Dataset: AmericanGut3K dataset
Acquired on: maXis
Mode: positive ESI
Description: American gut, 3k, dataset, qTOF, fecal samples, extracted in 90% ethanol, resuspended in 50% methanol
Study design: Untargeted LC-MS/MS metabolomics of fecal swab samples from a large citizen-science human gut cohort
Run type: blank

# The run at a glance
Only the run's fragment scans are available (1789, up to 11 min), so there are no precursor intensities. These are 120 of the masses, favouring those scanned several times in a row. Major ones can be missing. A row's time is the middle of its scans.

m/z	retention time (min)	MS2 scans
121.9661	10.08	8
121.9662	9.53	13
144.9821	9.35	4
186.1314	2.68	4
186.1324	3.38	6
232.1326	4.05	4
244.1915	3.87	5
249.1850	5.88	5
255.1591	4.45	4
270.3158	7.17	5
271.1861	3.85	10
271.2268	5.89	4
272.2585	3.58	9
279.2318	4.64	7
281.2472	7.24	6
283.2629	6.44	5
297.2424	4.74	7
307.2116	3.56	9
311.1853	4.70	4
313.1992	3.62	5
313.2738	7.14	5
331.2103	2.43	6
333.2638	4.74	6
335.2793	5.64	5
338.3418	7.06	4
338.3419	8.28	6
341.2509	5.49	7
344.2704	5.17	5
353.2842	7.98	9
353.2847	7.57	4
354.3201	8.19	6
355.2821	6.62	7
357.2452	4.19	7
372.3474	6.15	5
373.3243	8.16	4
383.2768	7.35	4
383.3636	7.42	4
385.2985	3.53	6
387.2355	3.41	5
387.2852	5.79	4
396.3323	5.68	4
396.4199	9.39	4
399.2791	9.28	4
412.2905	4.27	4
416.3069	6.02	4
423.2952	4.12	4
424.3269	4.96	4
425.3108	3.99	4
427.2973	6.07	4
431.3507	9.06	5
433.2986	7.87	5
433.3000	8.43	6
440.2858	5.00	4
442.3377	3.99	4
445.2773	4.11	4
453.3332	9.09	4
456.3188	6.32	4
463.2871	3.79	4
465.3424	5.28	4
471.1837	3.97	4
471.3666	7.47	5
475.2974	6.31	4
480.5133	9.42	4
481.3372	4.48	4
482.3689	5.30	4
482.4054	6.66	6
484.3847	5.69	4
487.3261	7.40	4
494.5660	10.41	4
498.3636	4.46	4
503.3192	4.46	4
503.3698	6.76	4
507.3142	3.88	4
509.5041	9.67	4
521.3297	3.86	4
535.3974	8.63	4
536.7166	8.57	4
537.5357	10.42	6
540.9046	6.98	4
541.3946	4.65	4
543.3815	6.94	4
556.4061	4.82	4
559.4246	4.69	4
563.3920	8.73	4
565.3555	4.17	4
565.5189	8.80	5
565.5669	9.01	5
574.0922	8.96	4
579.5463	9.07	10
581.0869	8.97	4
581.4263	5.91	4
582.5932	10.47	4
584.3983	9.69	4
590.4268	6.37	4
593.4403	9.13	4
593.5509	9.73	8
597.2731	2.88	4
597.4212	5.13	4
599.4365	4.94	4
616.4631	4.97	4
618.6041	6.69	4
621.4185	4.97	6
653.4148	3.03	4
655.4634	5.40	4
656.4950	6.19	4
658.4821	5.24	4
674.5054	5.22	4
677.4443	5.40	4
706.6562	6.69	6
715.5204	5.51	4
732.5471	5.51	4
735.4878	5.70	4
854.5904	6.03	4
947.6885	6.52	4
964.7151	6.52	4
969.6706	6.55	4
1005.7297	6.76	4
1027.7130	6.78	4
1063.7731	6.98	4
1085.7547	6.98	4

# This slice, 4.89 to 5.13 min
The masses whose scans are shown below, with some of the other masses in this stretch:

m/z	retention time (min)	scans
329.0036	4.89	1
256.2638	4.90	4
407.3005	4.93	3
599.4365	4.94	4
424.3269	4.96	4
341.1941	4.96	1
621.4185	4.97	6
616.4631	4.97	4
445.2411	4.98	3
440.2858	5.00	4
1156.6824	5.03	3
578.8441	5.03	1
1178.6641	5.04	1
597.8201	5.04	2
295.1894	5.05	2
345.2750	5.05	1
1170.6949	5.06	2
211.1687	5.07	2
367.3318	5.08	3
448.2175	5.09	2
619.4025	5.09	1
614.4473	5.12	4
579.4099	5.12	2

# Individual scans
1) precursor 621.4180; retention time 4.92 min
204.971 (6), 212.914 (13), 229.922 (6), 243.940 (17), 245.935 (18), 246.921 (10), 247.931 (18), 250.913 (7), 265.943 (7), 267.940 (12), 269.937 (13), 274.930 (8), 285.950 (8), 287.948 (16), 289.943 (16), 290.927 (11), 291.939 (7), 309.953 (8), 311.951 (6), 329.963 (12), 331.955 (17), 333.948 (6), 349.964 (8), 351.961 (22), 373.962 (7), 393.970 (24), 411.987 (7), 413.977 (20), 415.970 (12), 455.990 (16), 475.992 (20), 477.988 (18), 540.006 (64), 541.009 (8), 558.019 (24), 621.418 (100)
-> Ion formula C30H62NaO11+; adduct and structure open. This ion alone may not settle the call. Some main peaks are unassigned, so the spectrum may be mixed.

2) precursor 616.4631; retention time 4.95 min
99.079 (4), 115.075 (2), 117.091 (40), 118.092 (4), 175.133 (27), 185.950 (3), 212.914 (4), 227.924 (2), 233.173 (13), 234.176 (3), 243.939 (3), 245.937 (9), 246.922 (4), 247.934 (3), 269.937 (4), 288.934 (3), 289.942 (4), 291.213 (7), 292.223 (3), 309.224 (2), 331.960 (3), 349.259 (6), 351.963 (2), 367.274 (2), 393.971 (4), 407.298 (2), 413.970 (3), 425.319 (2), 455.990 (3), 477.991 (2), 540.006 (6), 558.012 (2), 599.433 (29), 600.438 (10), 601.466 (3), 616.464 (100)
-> [M+NH4]+ of C30H62O11, probably PPG (10), CC(O)COC(C)COC(C)COC(C)COC(C)COC(C)COC(C)COC(C)COC(C)COC(C)CO. (p = 0.81). Class: Organooxygen compounds.
Candidates for C30H62O11 [M+NH4]+, with the chance of each: PPG (10), CC(O)COC(C)COC(C)COC(C)COC(C)COC(C)COC(C)COC(C)COC(C)COC(C)CO, p=0.81 | CC(O)COC(C)COC(C)COC(C)COC(C)COCC(C)OCC(C)OCC(C)OCC(C)OCC(C)O, p=0.03 | something else, p=0.16
Peak formulas, by exact mass: 99.079: C6H11O+ | 115.075: C6H11O2+ | 117.091: C6H13O2+ | 175.133: C9H19O3+ | 233.173: C12H25O4+ | 599.433: C30H63O11+ (loss of NH3) | 616.464: precursor

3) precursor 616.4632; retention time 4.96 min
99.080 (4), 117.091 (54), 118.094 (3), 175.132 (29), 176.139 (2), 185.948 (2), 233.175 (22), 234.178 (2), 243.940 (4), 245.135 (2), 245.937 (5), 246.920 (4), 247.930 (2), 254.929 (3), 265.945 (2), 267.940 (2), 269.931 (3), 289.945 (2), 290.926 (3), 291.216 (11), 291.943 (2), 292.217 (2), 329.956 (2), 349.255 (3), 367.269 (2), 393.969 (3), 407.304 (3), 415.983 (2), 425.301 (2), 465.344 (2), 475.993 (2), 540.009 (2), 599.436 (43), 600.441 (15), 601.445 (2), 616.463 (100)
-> [M+NH4]+ of C30H62O11, probably PPG (10), CC(O)COC(C)COC(C)COC(C)COC(C)COC(C)COC(C)COC(C)COC(C)COC(C)CO. (p = 0.81). Class: Organooxygen compounds.
Candidates for C30H62O11 [M+NH4]+, with the chance of each: PPG (10), CC(O)COC(C)COC(C)COC(C)COC(C)COC(C)COC(C)COC(C)COC(C)COC(C)CO, p=0.81 | CC(O)COC(C)COC(C)COC(C)COC(C)COCC(C)OCC(C)OCC(C)OCC(C)OCC(C)O, p=0.03 | something else, p=0.16
Peak formulas, by exact mass: 99.080: C6H11O+ | 117.091: C6H13O2+ | 175.132: C9H19O3+ | 233.175: C12H25O4+ | 291.216: C15H31O5+ | 599.436: C30H63O11+ (loss of NH3) | 616.463: precursor

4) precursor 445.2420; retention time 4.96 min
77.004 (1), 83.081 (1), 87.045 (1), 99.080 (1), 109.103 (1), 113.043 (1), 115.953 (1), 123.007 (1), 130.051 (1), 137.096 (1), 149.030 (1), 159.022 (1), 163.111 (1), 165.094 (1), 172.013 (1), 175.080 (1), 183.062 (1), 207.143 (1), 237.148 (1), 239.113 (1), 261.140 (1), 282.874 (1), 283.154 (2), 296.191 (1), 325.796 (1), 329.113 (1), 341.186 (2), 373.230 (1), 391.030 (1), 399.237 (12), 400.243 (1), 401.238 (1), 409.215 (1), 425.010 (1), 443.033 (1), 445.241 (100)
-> Likely formula C20H38O9 ([M+Na]+, ion C20H38NaO9+). This scan alone may not settle the call. (p = 0.75).
Candidates for C20H38O9 [M+Na]+, with the chance of each: CCCCCCCC(=O)OCCOCCOCCOCCOCCOCC(=O)O, p=0.26 | CCCCC(CC)C(=O)OCCOCCOCCOCCOCCOCC(=O)O, p=0.17 | something else, p=0.57
Peak formulas, by exact mass: 99.080: C6H11O+ | 137.096: C9H13O+ | 163.111: C11H15O+ | 183.062: C7H12NaO4+ | 237.148: C14H21O3+ | 239.113: C9H19O7+ | 399.237: C19H36NaO7+ (loss of CH2O2) | 445.241: precursor

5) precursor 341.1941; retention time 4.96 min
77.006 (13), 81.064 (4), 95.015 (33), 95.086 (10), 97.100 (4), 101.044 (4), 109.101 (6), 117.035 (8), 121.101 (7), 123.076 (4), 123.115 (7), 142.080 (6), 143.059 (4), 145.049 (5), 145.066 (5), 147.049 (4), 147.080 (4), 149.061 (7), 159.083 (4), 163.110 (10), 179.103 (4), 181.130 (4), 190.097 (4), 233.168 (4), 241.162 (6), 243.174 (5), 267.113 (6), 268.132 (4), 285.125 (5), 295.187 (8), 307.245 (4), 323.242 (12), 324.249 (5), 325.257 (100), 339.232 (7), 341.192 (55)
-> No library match. No formula scored well. Low-mass fragments fit 121.101 C9H13+, 109.101 C8H13+, 95.086 C7H11+.

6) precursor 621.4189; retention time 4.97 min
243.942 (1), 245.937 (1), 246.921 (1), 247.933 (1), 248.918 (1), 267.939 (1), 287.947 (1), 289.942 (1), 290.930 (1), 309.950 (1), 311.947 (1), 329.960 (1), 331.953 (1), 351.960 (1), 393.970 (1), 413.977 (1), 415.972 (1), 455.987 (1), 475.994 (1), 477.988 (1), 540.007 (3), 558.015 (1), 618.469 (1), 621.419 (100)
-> Elutes with scan 2, and the two masses fit one molecule, C30H62O11, as [M+NH4]+ there and [M+Na]+ here. That would make the ion C30H62NaO11+.

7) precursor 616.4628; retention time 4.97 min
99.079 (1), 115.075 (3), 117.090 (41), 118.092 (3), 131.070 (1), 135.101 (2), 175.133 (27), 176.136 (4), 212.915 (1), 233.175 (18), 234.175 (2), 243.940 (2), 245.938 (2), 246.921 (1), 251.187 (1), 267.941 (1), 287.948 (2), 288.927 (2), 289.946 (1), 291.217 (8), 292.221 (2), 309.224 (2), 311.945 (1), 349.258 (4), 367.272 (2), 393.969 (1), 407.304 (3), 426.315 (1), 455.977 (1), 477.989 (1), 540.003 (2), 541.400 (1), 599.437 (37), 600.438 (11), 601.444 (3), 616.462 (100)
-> [M+NH4]+ of C30H62O11, probably PPG (10), CC(O)COC(C)COC(C)COC(C)COC(C)COC(C)COC(C)COC(C)COC(C)COC(C)CO. (p = 0.81). Class: Organooxygen compounds.
Candidates for C30H62O11 [M+NH4]+, with the chance of each: PPG (10), CC(O)COC(C)COC(C)COC(C)COC(C)COC(C)COC(C)COC(C)COC(C)COC(C)CO, p=0.81 | CC(O)COC(C)COC(C)COC(C)COC(C)COCC(C)OCC(C)OCC(C)OCC(C)OCC(C)O, p=0.03 | something else, p=0.16
Peak formulas, by exact mass: 115.075: C6H11O2+ | 117.090: C6H13O2+ | 175.133: C9H19O3+ | 233.175: C12H25O4+ | 291.217: C15H31O5+ | 599.437: C30H63O11+ (loss of NH3) | 616.462: precursor

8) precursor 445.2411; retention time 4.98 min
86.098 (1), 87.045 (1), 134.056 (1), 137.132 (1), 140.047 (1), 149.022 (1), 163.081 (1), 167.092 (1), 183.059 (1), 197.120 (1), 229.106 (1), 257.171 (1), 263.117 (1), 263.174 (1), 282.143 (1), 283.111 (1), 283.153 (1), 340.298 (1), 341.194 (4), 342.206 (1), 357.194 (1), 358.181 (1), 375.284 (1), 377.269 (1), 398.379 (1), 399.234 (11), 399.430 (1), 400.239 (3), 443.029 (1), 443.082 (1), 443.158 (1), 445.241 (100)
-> Ion formula probably C20H38NaO9+. This scan alone may not settle the call. (p = 0.72).
Peak formulas, by exact mass: 87.045: C4H7O2+ | 137.132: C10H17+ | 167.092: C6H15O5+ | 229.106: C11H17O5+ | 257.171: C12H26NaO4+ | 283.153: C13H24NaO5+ | 399.234: C19H36NaO7+ (loss of CH2O2) | 445.241: precursor

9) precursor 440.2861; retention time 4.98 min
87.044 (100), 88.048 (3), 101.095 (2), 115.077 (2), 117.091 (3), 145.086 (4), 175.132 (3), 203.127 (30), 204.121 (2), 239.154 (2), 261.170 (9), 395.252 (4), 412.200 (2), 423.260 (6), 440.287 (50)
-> Comes out with scan 4, and together they fit one molecule, C20H38O9, as [M+Na]+ there and [M+NH4]+ here. [M+NH4]+ of C20H38O9, probably CCCCCCCC(=O)OCCOCCOCCOCCOCCOCC(=O)O. This scan alone may not settle the call. (p = 0.72).
Candidates for C20H38O9 [M+NH4]+, with the chance of each: CCCCCCCC(=O)OCCOCCOCCOCCOCCOCC(=O)O, p=0.72 | something else, p=0.28
Peak formulas, by exact mass: 87.044: C4H7O2+ | 203.127: C10H19O4+ | 261.170: C13H25O5+ | 423.260: C20H39O9+ (loss of NH3) | 440.287: precursor

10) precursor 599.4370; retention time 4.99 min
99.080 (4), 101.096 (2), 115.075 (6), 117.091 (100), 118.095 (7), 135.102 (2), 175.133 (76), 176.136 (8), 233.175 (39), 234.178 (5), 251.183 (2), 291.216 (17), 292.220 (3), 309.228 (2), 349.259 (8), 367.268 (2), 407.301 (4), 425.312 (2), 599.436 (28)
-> Elutes with scan 2, and the two masses fit one molecule, C30H62O11, as [M+NH4]+ there and [M+H]+ here. [M+H]+ of C30H62O11: PPG (10), CC(O)COC(C)COC(C)COC(C)COC(C)COC(C)COC(C)COC(C)COC(C)COC(C)CO, or an isomer much like it. (p = 0.97). Class: Organooxygen compounds.
Candidates for C30H62O11 [M+H]+, with the chance of each: PPG (10), CC(O)COC(C)COC(C)COC(C)COC(C)COC(C)COC(C)COC(C)COC(C)COC(C)CO, p=0.44 | CC(O)COC(C)COC(C)COC(C)COC(C)COCC(C)OCC(C)OCC(C)OCC(C)OCC(C)O, p=0.13 | something else, p=0.43
Peak formulas, by exact mass: 99.080: C6H11O+ | 115.075: C6H11O2+ | 117.091: C6H13O2+ | 175.133: C9H19O3+ | 233.175: C12H25O4+ | 291.216: C15H31O5+ | 349.259: C18H37O6+ | 599.436: precursor

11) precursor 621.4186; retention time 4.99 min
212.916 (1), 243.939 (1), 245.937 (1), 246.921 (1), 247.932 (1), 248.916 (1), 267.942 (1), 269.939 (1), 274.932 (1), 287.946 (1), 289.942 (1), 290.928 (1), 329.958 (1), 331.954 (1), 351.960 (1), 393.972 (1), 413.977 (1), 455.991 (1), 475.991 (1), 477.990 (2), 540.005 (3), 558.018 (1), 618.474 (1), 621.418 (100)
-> Elutes with scan 2, and together they fit one molecule, C30H62O11, as [M+NH4]+ there and [M+Na]+ here. So this ion is probably C30H62NaO11+.

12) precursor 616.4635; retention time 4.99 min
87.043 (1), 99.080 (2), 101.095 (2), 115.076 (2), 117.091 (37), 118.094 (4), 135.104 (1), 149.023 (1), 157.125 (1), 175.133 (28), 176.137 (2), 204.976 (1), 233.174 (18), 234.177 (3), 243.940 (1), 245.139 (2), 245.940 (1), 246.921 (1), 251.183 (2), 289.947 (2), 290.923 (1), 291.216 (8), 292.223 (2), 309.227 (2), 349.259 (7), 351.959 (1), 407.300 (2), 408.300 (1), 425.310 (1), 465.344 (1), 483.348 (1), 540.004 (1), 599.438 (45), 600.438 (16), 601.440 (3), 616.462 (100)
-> [M+NH4]+ of C30H62O11, probably PPG (10), CC(O)COC(C)COC(C)COC(C)COC(C)COC(C)COC(C)COC(C)COC(C)COC(C)CO. (p = 0.74). Class: Organooxygen compounds.
Candidates for C30H62O11 [M+NH4]+, with the chance of each: PPG (10), CC(O)COC(C)COC(C)COC(C)COC(C)COC(C)COC(C)COC(C)COC(C)COC(C)CO, p=0.74 | CC(O)COC(C)COC(C)COC(C)COC(C)COCC(C)OCC(C)OCC(C)OCC(C)OCC(C)O, p=0.07 | something else, p=0.19
Peak formulas, by exact mass: 99.080: C6H11O+ | 115.076: C6H11O2+ | 117.091: C6H13O2+ | 175.133: C9H19O3+ | 233.174: C12H25O4+ | 245.139: C12H21O5+ | 291.216: C15H31O5+ | 309.227: C15H33O6+ | 599.438: C30H63O11+ (loss of NH3) | 616.462: precursor

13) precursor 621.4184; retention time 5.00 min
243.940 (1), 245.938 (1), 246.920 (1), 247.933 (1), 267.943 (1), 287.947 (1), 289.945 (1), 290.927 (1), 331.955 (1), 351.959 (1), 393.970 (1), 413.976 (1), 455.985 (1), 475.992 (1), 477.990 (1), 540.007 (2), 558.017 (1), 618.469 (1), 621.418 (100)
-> Comes out with scan 2, and together they fit one molecule, C30H62O11, as [M+NH4]+ there and [M+Na]+ here. The ion is then C30H62NaO11+.

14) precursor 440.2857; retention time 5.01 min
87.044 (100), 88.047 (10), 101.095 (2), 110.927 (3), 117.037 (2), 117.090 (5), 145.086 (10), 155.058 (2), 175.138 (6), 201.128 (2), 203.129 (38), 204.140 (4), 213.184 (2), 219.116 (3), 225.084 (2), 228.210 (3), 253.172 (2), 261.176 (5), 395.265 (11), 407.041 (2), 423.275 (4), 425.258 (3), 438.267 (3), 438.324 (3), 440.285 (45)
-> Comes out with scan 4, and the two masses fit one molecule, C20H38O9, as [M+Na]+ there and [M+NH4]+ here. [M+NH4]+ of C20H38O9, probably CCCCCCCC(=O)OCCOCCOCCOCCOCCOCC(=O)O. This scan alone may not settle the call. (p = 0.72).
Candidates for C20H38O9 [M+NH4]+, with the chance of each: CCCCCCCC(=O)OCCOCCOCCOCCOCCOCC(=O)O, p=0.72 | something else, p=0.28
Peak formulas, by exact mass: 87.044: C4H7O2+ | 117.090: C6H13O2+ | 145.086: C7H13O3+ | 203.129: C10H19O4+ | 395.265: C19H39O8+ (loss of CH3NO) | 440.285: precursor

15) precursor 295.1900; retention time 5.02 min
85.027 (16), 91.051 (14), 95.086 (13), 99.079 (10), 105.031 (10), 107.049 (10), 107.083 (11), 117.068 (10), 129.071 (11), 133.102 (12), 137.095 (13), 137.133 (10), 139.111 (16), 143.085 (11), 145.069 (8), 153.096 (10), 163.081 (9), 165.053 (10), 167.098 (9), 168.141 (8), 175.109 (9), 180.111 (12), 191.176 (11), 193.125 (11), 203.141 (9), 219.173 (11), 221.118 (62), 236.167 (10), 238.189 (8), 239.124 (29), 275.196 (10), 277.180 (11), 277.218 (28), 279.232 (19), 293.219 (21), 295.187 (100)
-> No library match. No formula scored well. Low-mass fragments fit 137.133 C10H17+, 95.086 C7H11+, 85.027 C4H5O2+.

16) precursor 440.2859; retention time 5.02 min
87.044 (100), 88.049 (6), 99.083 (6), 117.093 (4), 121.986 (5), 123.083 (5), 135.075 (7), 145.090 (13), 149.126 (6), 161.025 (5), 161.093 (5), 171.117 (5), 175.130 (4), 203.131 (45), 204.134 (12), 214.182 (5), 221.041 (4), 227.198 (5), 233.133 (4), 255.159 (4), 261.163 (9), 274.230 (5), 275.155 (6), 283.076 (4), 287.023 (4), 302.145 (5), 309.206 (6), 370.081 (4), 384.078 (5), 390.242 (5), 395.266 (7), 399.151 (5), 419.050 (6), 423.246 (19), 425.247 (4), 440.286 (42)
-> Appears at about the same time as scan 4, and together they fit one molecule, C20H38O9, as [M+Na]+ there and [M+NH4]+ here. That would make the ion C20H42NO9+.
Peak formulas, by exact mass: 87.044: C4H7O2+ | 171.117: C13H15+ | 203.131: C13H17NO+• | 233.133: C18H17+ | 302.145: C10H24NO9+ | 309.206: C18H29O4+ | 440.286: precursor

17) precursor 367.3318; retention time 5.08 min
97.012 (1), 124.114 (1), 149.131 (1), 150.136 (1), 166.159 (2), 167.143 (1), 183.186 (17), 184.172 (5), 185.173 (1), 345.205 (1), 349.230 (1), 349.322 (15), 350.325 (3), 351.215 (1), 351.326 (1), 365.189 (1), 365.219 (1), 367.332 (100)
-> Ion formula probably C22H43N2O2+. This scan alone may not settle the call. (p = 0.78).
Peak formulas, by exact mass: 166.159: C11H20N+ | 167.143: C11H19O+ | 183.186: C11H23N2+ | 349.322: C22H41N2O+ (loss of H2O) | 367.332: precursor

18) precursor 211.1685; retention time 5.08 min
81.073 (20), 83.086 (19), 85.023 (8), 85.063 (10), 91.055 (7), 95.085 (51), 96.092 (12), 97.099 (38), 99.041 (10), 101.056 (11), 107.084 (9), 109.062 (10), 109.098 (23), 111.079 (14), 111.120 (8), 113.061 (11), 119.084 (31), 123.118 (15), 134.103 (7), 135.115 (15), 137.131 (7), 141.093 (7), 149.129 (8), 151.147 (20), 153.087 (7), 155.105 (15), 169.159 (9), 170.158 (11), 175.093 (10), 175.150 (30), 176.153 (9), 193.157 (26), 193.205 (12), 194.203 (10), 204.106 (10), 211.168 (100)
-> Ion formula C13H23O2+; adduct and structure open.

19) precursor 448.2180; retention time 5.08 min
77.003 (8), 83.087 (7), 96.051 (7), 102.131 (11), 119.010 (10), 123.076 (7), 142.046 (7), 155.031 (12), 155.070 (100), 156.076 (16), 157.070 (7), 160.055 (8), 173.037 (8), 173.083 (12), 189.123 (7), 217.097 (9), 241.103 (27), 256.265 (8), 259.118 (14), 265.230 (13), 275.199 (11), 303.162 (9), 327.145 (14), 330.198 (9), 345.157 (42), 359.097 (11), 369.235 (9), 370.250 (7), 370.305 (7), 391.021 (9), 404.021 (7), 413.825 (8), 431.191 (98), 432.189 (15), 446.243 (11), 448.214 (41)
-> Ion formula probably C21H30N5O6+. (p = 0.50).
Peak formulas, by exact mass: 123.076: C3H11N2O3+ | 155.031: C2H7N2O6+ | 155.070: C8H11O3+ | 173.083: C11H11NO+• | 189.123: C8H17N2O3+ | 217.097: C12H13N2O2+ | 275.199: C18H27O2+ | 327.145: C17H19N4O3+ | 431.191: C21H27N4O6+ (loss of NH3) | 432.189: C20H26N5O6+ (loss of CH4) | 448.214: precursor

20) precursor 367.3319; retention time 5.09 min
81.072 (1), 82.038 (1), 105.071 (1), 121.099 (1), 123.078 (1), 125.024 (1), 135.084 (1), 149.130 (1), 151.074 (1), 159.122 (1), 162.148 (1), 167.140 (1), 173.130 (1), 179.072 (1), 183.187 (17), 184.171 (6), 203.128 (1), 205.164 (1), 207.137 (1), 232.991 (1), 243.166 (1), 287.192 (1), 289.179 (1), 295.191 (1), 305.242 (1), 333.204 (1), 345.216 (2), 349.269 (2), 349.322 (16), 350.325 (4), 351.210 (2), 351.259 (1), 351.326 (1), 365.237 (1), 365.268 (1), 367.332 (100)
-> Ion formula probably C22H43N2O2+. This scan alone may not settle the call.

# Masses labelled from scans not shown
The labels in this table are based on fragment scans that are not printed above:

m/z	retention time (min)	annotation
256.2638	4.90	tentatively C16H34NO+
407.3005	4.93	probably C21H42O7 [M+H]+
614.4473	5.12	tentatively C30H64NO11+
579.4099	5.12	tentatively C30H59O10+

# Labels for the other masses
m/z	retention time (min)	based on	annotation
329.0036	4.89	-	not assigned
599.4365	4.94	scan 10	PPG (10) or an isomer, C30H62O11 [M+H]+, usually a lab contaminant
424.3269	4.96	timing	probably [M+NH4]+ of the molecule that gives 407.3005 (C21H42O7)
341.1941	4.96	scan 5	not assigned
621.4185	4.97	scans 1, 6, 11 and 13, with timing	probably [M+Na]+ of the molecule that gives 599.4365 (PPG (10) or an isomer), usually a lab contaminant
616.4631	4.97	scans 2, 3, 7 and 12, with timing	probably [M+NH4]+ of the molecule that gives 599.4365 (PPG (10) or an isomer), usually a lab contaminant
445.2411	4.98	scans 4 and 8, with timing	probably [M+Na]+ of the molecule that gives 440.2858 (likely CCCCCCCC(=O)OCCOCCOCCOCCOCCOCC(=O)O), usually a lab contaminant
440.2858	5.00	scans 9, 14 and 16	likely CCCCCCCC(=O)OCCOCCOCCOCCOCCOCC(=O)O, C20H38O9 [M+NH4]+, usually a lab contaminant
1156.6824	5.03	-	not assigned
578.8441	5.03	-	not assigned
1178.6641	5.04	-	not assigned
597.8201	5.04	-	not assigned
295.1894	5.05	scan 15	not assigned
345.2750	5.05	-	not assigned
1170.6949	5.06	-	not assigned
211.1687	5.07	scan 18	probably C13H23O2+
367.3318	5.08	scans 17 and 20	tentatively C22H43N2O2+
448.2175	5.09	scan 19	tentatively C21H30N5O6+
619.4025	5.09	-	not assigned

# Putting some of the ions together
- At 4.93 min, 2 masses probably come from one molecule, C21H42O7: 407.3005 [M+H]+ and 424.3269 [M+NH4]+.
- At 4.94 min, 3 masses probably come from one molecule, PPG (10) or an isomer (C30H62O11), usually a lab contaminant: 599.4365 [M+H]+, 621.4185 [M+Na]+ and 616.4631 [M+NH4]+.
- At 5.00 min, 2 masses probably come from one molecule, likely CCCCCCCC(=O)OCCOCCOCCOCCOCCOCC(=O)O (C20H38O9), usually a lab contaminant: 440.2858 [M+NH4]+ and 445.2411 [M+Na]+.